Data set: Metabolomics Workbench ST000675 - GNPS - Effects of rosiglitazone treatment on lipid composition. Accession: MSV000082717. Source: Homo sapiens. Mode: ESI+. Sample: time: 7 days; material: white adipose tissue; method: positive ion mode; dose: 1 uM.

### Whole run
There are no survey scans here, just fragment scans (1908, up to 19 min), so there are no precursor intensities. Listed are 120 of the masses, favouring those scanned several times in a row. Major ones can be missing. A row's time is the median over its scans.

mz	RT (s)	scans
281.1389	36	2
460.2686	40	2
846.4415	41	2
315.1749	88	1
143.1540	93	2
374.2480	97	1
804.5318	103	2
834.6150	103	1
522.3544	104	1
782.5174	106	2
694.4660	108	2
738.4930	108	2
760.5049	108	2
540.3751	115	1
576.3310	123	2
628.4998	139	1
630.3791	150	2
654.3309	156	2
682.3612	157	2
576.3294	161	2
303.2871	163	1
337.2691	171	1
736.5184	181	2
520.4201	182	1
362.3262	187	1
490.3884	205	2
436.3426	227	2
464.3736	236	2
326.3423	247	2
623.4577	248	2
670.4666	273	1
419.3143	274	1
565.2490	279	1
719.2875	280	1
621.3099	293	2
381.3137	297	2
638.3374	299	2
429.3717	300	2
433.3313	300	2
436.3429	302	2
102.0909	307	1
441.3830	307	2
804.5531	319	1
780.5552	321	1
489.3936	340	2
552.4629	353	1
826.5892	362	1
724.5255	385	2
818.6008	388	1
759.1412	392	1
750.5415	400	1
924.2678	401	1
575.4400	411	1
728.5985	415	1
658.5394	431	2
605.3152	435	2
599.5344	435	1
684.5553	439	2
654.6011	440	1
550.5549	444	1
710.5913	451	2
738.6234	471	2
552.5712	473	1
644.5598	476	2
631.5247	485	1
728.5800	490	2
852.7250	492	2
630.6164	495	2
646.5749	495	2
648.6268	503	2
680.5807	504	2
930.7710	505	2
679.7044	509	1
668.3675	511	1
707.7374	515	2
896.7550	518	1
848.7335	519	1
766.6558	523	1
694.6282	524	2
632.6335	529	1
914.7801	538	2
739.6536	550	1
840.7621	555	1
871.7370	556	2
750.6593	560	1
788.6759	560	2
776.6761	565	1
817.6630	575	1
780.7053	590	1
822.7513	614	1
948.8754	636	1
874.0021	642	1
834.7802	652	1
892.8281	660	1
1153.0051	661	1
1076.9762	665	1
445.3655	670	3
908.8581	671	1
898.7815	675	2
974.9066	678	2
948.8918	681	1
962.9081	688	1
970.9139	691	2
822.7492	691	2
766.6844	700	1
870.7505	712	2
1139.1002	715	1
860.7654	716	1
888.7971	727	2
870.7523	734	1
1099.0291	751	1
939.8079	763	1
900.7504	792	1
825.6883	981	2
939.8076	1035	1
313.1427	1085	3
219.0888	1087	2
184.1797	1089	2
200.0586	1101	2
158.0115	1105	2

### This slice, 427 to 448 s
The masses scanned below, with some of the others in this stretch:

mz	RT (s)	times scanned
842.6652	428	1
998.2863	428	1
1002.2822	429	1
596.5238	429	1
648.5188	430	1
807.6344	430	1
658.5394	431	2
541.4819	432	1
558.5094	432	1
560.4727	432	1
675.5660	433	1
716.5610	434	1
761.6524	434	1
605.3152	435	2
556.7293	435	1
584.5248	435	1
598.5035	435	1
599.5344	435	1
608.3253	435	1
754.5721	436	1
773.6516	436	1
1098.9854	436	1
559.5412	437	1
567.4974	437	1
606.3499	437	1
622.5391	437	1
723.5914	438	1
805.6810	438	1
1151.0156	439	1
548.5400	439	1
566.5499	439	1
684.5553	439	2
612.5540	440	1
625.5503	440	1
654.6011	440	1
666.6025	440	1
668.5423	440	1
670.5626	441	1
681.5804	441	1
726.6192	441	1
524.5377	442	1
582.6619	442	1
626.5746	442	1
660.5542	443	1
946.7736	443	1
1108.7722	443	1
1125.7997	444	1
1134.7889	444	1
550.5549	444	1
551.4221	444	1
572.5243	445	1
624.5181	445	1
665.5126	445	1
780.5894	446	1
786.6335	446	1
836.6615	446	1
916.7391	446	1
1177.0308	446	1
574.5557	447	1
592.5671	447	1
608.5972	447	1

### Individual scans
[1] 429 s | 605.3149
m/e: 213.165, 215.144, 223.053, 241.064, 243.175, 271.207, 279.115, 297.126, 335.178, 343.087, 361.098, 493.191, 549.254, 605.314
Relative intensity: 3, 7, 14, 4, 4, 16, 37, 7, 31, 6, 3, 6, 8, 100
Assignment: Formula C33H50O6P2, ion [M+H]+. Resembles Bis (2,4-di-tert-butylphenyl) pentaerythritol diphosphite (CC(C)(C)c1ccc(OP2OCC3(CO2)COP(Oc2ccc(C(C)(C)C)cc2C(C)(C)C)OC3)c(C(C)(C)C)c1) but not peak for peak; possibly an isomer.
Assigned peaks:
213.165: C16H21+
215.144: C15H19O+
243.175: C17H23O+
271.207: C19H27O+
605.314: precursor

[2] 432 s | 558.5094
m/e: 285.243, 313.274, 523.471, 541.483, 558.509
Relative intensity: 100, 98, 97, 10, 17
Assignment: Level 3: DG 14:0_16:0 | C33H64O5 | [M+NH4]+.
Assigned peaks:
285.243: C17H33O3+
313.274: C19H37O3+
523.471: C33H63O4+ loss of H2O + NH3
541.483: C33H65O5+ loss of NH3
558.509: precursor

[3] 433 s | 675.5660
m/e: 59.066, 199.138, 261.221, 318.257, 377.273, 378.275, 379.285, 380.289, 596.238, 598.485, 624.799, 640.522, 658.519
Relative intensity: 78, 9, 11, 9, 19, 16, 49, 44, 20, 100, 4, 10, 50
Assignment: Tentative composition C41H75N2O5+. This ion alone may not settle the call.

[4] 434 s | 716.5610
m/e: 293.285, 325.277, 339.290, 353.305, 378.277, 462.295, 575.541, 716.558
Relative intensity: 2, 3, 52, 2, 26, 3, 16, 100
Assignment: Likely formula C40H78NO7P ([M+H]+, ion C40H79NO7P+). Likely class: Glycerophospholipids.
Assigned peaks:
293.285: C20H37O+
339.290: C21H39O3+
353.305: C22H41O3+
575.541: C38H71O3+
716.558: precursor

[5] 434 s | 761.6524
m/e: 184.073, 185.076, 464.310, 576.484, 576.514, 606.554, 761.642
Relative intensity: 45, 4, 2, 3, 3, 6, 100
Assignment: Fragments are those of a sphingomyelin. Mass fits SM 38:0;O2, C43H89N2O6P, as [M+H]+.
Assigned peaks:
184.073: C5H15NO4P+
576.514: C33H71NO4P+

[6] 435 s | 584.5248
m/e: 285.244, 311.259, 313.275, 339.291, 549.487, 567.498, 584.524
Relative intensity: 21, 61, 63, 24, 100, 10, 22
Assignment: Level 3: DG 32:1 | C35H66O5 | [M+NH4]+.
Assigned peaks:
285.244: C17H33O3+
311.259: C19H35O3+
313.275: C19H37O3+
339.291: C21H39O3+
549.487: C35H65O4+ loss of H2O + NH3
567.498: C35H67O5+ loss of NH3
584.524: precursor

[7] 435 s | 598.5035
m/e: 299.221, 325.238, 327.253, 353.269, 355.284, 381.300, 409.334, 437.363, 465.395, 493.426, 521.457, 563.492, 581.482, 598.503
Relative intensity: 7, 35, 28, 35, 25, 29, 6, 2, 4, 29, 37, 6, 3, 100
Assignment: Lipid: TG 32:1 (C35H64O6, [M+NH4]+).
Assigned peaks:
299.221: C17H31O4+
325.238: C19H33O4+
327.253: C19H35O4+
353.269: C21H37O4+
355.284: C21H39O4+
381.300: C23H41O4+
409.334: C25H45O4+
437.363: C27H49O4+
465.395: C29H53O4+
493.426: C31H57O4+
521.457: C33H61O4+ loss of C2H7NO2
581.482: C35H65O6+ loss of NH3
598.503: precursor

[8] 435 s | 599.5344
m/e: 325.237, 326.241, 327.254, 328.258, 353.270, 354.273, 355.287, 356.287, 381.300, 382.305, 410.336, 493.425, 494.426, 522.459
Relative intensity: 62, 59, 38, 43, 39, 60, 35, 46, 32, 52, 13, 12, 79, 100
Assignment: The ion is C35H71N2O5+. This ion alone may not settle the call.

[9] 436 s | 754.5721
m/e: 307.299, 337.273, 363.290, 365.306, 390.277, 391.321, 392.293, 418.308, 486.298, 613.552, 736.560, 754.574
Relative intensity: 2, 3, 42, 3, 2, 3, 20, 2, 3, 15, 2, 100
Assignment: A weak lead: PE O-38:4, C43H80NO7P, [M+H]+.
Assigned peaks:
307.299: C21H39O+
337.273: C21H37O3+
363.290: C23H39O3+
365.306: C23H41O3+
391.321: C25H43O3+
418.308: C22H45NO4P+
486.298: C25H45NO6P+
736.560: C43H79NO6P+ loss of H2O
754.574: precursor

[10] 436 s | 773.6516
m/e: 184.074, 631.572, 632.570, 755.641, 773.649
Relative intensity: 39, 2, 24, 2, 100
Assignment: Level 3: SM 39:1;O2 | C44H89N2O6P | [M+H]+.
Assigned peaks:
184.074: C5H15NO4P+
755.641: C44H88N2O5P+ loss of H2O
773.649: precursor

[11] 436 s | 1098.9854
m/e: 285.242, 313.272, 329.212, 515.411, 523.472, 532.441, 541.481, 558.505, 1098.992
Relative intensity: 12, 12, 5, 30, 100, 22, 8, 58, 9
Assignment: Elutes with scan 2, and the two masses fit one molecule, C33H64O5, as [M+NH4]+ there and [2M+NH4]+ here. So this ion is probably C66H132NO10+.

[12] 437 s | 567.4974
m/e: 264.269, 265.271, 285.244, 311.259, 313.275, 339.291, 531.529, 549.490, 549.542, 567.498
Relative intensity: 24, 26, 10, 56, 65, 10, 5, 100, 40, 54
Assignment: Elutes with scan 6, and together they fit one molecule, C35H66O5, as [M+NH4]+ there and [M+H]+ here. So this ion is probably C35H67O5+.
Assigned peaks:
285.244: C17H33O3+
311.259: C19H35O3+
313.275: C19H37O3+
339.291: C21H39O3+
549.490: C35H65O4+ loss of H2O
567.498: precursor

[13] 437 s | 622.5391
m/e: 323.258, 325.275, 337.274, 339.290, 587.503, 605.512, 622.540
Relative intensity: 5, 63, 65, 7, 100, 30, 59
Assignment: The fragments point to diacylglycerol: DG 17:1_18:2, C38H68O5, [M+NH4]+. Double-bond positions are not determined.
Assigned peaks:
323.258: C20H35O3+
325.275: C20H37O3+
337.274: C21H37O3+
339.290: C21H39O3+
587.503: C38H67O4+ loss of H2O + NH3
605.512: C38H69O5+ loss of NH3
622.540: precursor

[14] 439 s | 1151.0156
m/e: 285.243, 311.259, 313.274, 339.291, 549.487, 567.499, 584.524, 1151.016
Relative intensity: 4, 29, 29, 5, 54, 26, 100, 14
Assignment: Comes out with scan 6, and together they fit one molecule, C35H66O5, as [M+NH4]+ there and [2M+NH4]+ here. So this ion is probably C70H136NO10+.

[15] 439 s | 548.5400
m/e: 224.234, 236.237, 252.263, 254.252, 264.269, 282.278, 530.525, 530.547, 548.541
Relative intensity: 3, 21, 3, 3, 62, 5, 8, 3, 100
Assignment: The ion is C36H70NO2+.
Assigned peaks:
236.237: C16H30N+
264.269: C18H34N+
282.278: C18H36NO+
548.541: precursor

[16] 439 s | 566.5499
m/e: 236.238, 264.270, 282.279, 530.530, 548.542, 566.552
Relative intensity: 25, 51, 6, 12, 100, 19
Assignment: Lipid: Cer 36:1;O2 (C36H71NO3, [M+H]+). Sum composition; the individual chains are not resolved.
Assigned peaks:
236.238: C16H30N+
264.270: C18H34N+
282.279: C18H36NO+
530.530: C36H68NO+ loss of 2 H2O
548.542: C36H70NO2+ loss of H2O
566.552: precursor

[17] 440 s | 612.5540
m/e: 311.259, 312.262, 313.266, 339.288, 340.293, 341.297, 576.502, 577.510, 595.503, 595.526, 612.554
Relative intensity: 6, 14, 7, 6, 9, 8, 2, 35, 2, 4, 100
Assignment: The ion is C37H74NO5+.

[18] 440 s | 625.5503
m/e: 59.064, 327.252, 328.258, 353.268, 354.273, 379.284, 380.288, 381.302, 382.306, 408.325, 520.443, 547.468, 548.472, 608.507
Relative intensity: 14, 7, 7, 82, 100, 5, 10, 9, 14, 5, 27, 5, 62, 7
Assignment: Tentative composition C37H73N2O5+. This ion alone may not settle the call.
Assigned peaks:
327.252: C19H35O4+
353.268: C21H37O4+
381.302: C23H41O4+
548.472: C34H62NO4+

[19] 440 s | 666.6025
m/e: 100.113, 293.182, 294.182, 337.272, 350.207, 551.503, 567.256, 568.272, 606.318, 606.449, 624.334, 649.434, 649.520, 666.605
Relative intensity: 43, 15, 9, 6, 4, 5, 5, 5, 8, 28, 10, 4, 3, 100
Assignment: Tentative composition C41H80NO5+.

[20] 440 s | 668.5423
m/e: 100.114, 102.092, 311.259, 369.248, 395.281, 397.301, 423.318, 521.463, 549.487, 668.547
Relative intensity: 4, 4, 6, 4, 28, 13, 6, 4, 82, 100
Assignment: Tentative composition C39H74NO7+.
Assigned peaks:
311.259: C19H35O3+
395.281: C23H39O5+
549.487: C35H65O4+
668.547: precursor

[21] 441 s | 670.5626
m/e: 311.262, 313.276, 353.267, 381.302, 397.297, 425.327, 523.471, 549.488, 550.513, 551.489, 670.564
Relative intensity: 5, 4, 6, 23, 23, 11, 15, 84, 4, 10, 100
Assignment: Tentative composition C39H76NO7+.
Assigned peaks:
313.276: C19H37O3+
353.267: C21H37O4+
381.302: C23H41O4+
397.297: C23H41O5+
425.327: C25H45O5+
523.471: C33H63O4+
549.488: C35H65O4+
670.564: precursor

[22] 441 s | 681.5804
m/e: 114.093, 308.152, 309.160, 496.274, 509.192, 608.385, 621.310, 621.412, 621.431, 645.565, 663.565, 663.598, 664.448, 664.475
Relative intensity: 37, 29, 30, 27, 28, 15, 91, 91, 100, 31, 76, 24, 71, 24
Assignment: Neutral losses: 2 H2O to 645.565. Low-mass fragments fit 114.093 C6H12NO+.

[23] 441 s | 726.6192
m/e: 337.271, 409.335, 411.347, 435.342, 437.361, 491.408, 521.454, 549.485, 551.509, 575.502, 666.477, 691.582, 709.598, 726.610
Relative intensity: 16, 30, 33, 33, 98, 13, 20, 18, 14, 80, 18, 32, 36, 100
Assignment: Neutral losses: NH3 to 709.598, H2O + NH3 to 691.582.

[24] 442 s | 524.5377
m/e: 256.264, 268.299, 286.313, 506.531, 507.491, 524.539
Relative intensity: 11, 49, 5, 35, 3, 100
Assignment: Likely formula C34H69NO2 ([M+H]+, ion C34H70NO2+).
Assigned peaks:
256.264: C16H34NO+
268.299: C18H38N+
286.313: C18H40NO+
506.531: C34H68NO+ loss of H2O
524.539: precursor

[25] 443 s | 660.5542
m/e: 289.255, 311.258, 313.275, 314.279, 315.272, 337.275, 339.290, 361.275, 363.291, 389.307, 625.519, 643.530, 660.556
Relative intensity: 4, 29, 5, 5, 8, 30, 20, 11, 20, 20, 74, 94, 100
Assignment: DG 38:5, C41H70O5, [M+NH4]+; diacylglycerol by its class-specific fragments.
Assigned peaks:
289.255: C20H33O+
311.258: C19H35O3+
313.275: C19H37O3+
315.272: C22H35O+
337.275: C21H37O3+
339.290: C21H39O3+
361.275: C23H37O3+
363.291: C23H39O3+
389.307: C25H41O3+
625.519: C41H69O4+ loss of H2O + NH3
643.530: C41H71O5+ loss of NH3
660.556: precursor

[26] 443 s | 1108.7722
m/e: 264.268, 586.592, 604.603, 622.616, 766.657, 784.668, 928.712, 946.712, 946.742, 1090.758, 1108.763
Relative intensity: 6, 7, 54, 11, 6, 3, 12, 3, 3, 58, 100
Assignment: Likely formula C58H109NO18 ([M+H]+, ion C58H110NO18+). Likely class: Sphingolipids.
Possible structures for C58H109NO18 [M+H]+ (probability):
CCCCCCCCCCCCCC=CC(O)C(COC1OC(COC2OC(CO)C(OC3OC(CO)C(O)C(O)C3O)C(O)C2O)C(O)C(O)C1O)NC(=O)CCCCCCCCCCCCCCCCCCCCC 0.14
CCCCCCCCCCCCCC=CC(O)C(COC1OC(CO)C(OC2OC(CO)C(OC3OC(CO)C(O)C(O)C3O)C(O)C2O)C(O)C1O)NC(=O)CCCCCCCCCCCCCCCCCCCCC 0.09
CCCCCCCCCCCCCCCCCCCCCCCCCCCCCCCCCC=CC(O)C(COC1OC(CO)C(OC2OC(CO)C(OC3OC(CO)C(O)C(O)C3O)C(O)C2O)C(O)C1O)NC(C)=O 0.05
iGb3Cer d18:1/22:0, CCCCCCCCCCCCCC=CC(O)C(COC1OC(CO)C(OC2OC(CO)C(O)C(OC3OC(CO)C(O)C(O)C3O)C2O)C(O)C1O)NC(=O)CCCCCCCCCCCCCCCCCCCCC 0.04
something else 0.68
Assigned peaks:
264.268: C18H34N+
622.616: C40H80NO3+
766.657: C46H88NO7+
784.668: C46H90NO8+
928.712: C52H98NO12+
946.742: C56H100NO10+
1090.758: C58H108NO17+ loss of H2O
1108.763: precursor

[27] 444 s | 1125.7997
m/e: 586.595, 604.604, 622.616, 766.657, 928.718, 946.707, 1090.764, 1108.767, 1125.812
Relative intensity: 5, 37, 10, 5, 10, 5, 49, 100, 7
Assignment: Elutes with scan 26, and the two masses fit one molecule, C58H109NO18, as [M+H]+ there and [M+NH4]+ here. That would make the ion C58H113N2O18+.
Possible structures for C58H109NO18 [M+NH4]+ (probability):
CCCCCCCCCCCCCC=CC(O)C(COC1OC(CO)C(OC2OC(CO)C(OC3OC(CO)C(O)C(O)C3O)C(O)C2O)C(O)C1O)NC(=O)CCCCCCCCCCCCCCCCCCCCC 0.07
iGb3Cer d18:0/22:1, CCCCCCCCC=CCCCCCCCCCCCC(=O)NC(COC1OC(CO)C(OC2OC(CO)C(O)C(OC3OC(CO)C(O)C(O)C3O)C2O)C(O)C1O)C(O)CCCCCCCCCCCCCCC 0.06
CCCCCCCCCCCCCC=CC(O)C(COC1OC(COC2OC(CO)C(OC3OC(CO)C(O)C(O)C3O)C(O)C2O)C(O)C(O)C1O)NC(=O)CCCCCCCCCCCCCCCCCCCCC 0.03
something else 0.84
Assigned peaks:
622.616: C40H80NO3+
766.657: C46H88NO7+
1090.764: C58H108NO17+ loss of H2O + NH3
1108.767: C58H110NO18+ loss of NH3
1125.812: precursor

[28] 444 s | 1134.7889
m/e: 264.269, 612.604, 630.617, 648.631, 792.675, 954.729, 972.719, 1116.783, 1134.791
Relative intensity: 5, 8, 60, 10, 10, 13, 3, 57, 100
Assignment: Likely formula C60H111NO18 ([M+H]+, ion C60H112NO18+).
Possible structures for C60H111NO18 [M+H]+ (probability):
CCCCCCCCCC=CCCC=CC(O)C(COC1OC(CO)C(OC2OC(CO)C(OC3OC(CO)C(O)C(O)C3O)C(O)C2O)C(O)C1O)NC(=O)CCCCCCCCCCCCCCCCCCCCCCC 0.13
CCCCCCCCCCCCCCCCCCCCCCCCCCCCCC=CCCC=CC(O)C(COC1OC(CO)C(OC2OC(CO)C(OC3OC(CO)C(O)C(O)C3O)C(O)C2O)C(O)C1O)NC(=O)CCC 0.09
CCCC=CCCC=CC(O)C(COC1OC(CO)C(OC2OC(CO)C(OC3OC(CO)C(O)C(O)C3O)C(O)C2O)C(O)C1O)NC(=O)CCCCCCCCCCCCCCCCCCCCCCCCCCCCC 0.05
iGb3Cer d18:1/24:1, CCCCCCCCC=CCCCCCCCCCCCCCC(=O)NC(COC1OC(CO)C(OC2OC(CO)C(O)C(OC3OC(CO)C(O)C(O)C3O)C2O)C(O)C1O)C(O)C=CCCCCCCCCCCCCC 0.04
CCCCCCCCCCCCCCCCCCCCCCCCCCCCC=CCCC=CC(O)C(COC1OC(CO)C(OC2OC(CO)C(OC3OC(CO)C(O)C(O)C3O)C(O)C2O)C(O)C1O)NC(=O)CCCC 0.04
something else 0.65
Assigned peaks:
264.269: C18H34N+
630.617: C42H80NO2+
648.631: C42H82NO3+
792.675: C48H90NO7+
954.729: C54H100NO12+
1116.783: C60H110NO17+ loss of H2O
1134.791: precursor

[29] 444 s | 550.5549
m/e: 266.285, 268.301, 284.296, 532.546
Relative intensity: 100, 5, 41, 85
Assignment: The ion is C36H72NO2+.
Assigned peaks:
266.285: C18H36N+
268.301: C18H38N+
284.296: C18H38NO+
532.546: C36H70NO+ loss of H2O

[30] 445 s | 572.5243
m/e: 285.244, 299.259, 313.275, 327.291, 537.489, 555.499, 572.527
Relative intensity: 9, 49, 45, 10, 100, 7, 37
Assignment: Level 3: DG 15:0_16:0 | C34H66O5 | [M+NH4]+.
Assigned peaks:
285.244: C17H33O3+
299.259: C18H35O3+
313.275: C19H37O3+
327.291: C20H39O3+
537.489: C34H65O4+ loss of H2O + NH3
555.499: C34H67O5+ loss of NH3
572.527: precursor

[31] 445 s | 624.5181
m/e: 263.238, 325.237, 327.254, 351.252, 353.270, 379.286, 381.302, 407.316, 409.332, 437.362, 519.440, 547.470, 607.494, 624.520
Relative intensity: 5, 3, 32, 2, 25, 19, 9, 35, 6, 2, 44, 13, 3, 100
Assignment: triacylglycerol; TG 34:2; C37H66O6; [M+NH4]+. Only the total of carbons and double bonds is known.
Assigned peaks:
263.238: C18H31O+
325.237: C19H33O4+
327.254: C19H35O4+
351.252: C21H35O4+
353.270: C21H37O4+
379.286: C23H39O4+
381.302: C23H41O4+
407.316: C25H43O4+
409.332: C25H45O4+
437.362: C27H49O4+
519.440: C33H59O4+
547.470: C35H63O4+ loss of C2H7NO2
607.494: C37H67O6+ loss of NH3
624.520: precursor

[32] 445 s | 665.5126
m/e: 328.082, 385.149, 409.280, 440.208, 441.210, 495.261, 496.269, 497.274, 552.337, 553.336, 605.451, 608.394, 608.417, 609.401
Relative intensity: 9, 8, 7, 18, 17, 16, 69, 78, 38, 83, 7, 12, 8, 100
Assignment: Elutes with scan 25, and the two masses fit one molecule, C41H70O5, as [M+NH4]+ there and [M+Na]+ here. The ion is then C41H70NaO5+.

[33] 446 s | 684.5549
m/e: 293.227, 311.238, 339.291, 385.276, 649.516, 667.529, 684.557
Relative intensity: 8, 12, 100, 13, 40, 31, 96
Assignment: [M+NH4]+ of DG 18:1_22:6, C43H70O5 (rule-based lipid annotation).
Assigned peaks:
293.227: C22H29+
311.238: C22H31O+
339.291: C21H39O3+
385.276: C25H37O3+
649.516: C43H69O4+ loss of H2O + NH3
667.529: C43H71O5+ loss of NH3
684.557: precursor

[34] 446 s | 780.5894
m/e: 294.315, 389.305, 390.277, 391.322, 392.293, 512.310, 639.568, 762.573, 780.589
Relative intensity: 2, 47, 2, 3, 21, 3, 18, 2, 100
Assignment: A weak lead: PE O-40:5, C45H82NO7P, [M+H]+.
Assigned peaks:
294.315: C20H40N+
389.305: C25H41O3+
391.322: C25H43O3+
780.589: precursor

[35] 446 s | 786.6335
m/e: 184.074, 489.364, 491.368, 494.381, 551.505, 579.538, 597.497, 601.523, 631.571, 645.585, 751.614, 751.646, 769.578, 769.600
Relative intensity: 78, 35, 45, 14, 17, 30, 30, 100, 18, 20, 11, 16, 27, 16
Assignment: Level 4: C45H89NO7P+.
Assigned peaks:
184.074: C5H15NO4P+
551.505: C35H67O4+
579.538: C37H71O4+
631.571: C41H75O4+
645.585: C42H77O4+

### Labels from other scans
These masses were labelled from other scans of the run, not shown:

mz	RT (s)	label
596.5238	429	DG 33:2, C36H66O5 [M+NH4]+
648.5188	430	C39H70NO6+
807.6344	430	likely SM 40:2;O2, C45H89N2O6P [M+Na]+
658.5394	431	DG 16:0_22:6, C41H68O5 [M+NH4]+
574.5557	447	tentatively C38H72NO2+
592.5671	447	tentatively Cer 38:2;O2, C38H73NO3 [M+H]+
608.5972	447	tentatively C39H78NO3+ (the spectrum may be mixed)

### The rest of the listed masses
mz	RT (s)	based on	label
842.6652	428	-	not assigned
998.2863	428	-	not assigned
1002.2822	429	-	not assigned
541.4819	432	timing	probably [M+H]+ of the molecule that gives 558.5094 (DG 14:0_16:0)
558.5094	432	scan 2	DG 14:0_16:0, C33H64O5 [M+NH4]+
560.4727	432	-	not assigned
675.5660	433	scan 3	tentatively C41H75N2O5+
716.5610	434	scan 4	probably C40H78NO7P [M+H]+
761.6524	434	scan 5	SM 38:0;O2, C43H89N2O6P [M+H]+
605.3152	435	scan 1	tentatively Bis (2,4-di-tert-butylphenyl) pentaerythritol diphosphite or an isomer, C33H50O6P2 [M+H]+, usually a lab contaminant
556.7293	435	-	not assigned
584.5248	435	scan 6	DG 32:1, C35H66O5 [M+NH4]+
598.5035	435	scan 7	TG 32:1, C35H64O6 [M+NH4]+
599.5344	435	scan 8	probably C35H71N2O5+
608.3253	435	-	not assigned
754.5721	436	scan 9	tentatively PE O-38:4, C43H80NO7P [M+H]+
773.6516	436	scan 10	SM 39:1;O2, C44H89N2O6P [M+H]+
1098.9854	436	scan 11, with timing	probably [2M+NH4]+ of the molecule that gives 558.5094 (DG 14:0_16:0)
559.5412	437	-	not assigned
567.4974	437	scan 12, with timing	probably [M+H]+ of the molecule that gives 584.5248 (DG 32:1)
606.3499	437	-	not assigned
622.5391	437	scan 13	DG 17:1_18:2, C38H68O5 [M+NH4]+
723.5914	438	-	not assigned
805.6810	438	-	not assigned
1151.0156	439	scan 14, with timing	probably [2M+NH4]+ of the molecule that gives 584.5248 (DG 32:1)
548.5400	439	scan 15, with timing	probably [M+H-H2O]+ of the molecule that gives 566.5499 (Cer 36:1;O2)
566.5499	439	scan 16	Cer 36:1;O2, C36H71NO3 [M+H]+
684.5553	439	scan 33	DG 18:1_22:6, C43H70O5 [M+NH4]+
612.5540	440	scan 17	probably C37H74NO5+
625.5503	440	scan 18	tentatively C37H73N2O5+
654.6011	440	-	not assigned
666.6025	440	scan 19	tentatively C41H80NO5+
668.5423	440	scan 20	tentatively C39H74NO7+
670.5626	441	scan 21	tentatively C39H76NO7+
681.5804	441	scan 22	not assigned
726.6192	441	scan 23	not assigned
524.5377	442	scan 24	probably C34H69NO2 [M+H]+
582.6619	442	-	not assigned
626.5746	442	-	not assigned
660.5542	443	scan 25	DG 38:5, C41H70O5 [M+NH4]+
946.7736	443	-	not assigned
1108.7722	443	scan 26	probably C58H109NO18 [M+H]+
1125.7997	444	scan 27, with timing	probably [M+NH4]+ of the molecule that gives 1108.7722 (C58H109NO18)
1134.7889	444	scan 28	probably C60H111NO18 [M+H]+
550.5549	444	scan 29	C36H72NO2+
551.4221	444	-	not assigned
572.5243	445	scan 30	DG 15:0_16:0, C34H66O5 [M+NH4]+
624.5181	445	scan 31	TG 34:2, C37H66O6 [M+NH4]+
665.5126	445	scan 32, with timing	probably [M+Na]+ of the molecule that gives 660.5542 (DG 38:5)
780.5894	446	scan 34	tentatively PE O-40:5, C45H82NO7P [M+H]+
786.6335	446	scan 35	C45H89NO7P+
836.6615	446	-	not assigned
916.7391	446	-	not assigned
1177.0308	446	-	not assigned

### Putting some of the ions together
- At 432 s, 3 masses probably come from one molecule, DG 14:0_16:0 (C33H64O5): 558.5094 [M+NH4]+, 541.4819 [M+H]+ and 1098.9854 [2M+NH4]+.
- At 435 s, 3 masses probably come from one molecule, DG 32:1 (C35H66O5): 584.5248 [M+NH4]+, 567.4974 [M+H]+ and 1151.0156 [2M+NH4]+.
- At 439 s, 2 masses probably come from one molecule, Cer 36:1;O2 (C36H71NO3): 566.5499 [M+H]+ and 548.5400 [M+H-H2O]+.
- At 443 s, 2 masses probably come from one molecule, DG 38:5 (C41H70O5): 660.5542 [M+NH4]+ and 665.5126 [M+Na]+.
- At 443 s, 2 masses probably come from one molecule, C58H109NO18: 1108.7722 [M+H]+ and 1125.7997 [M+NH4]+.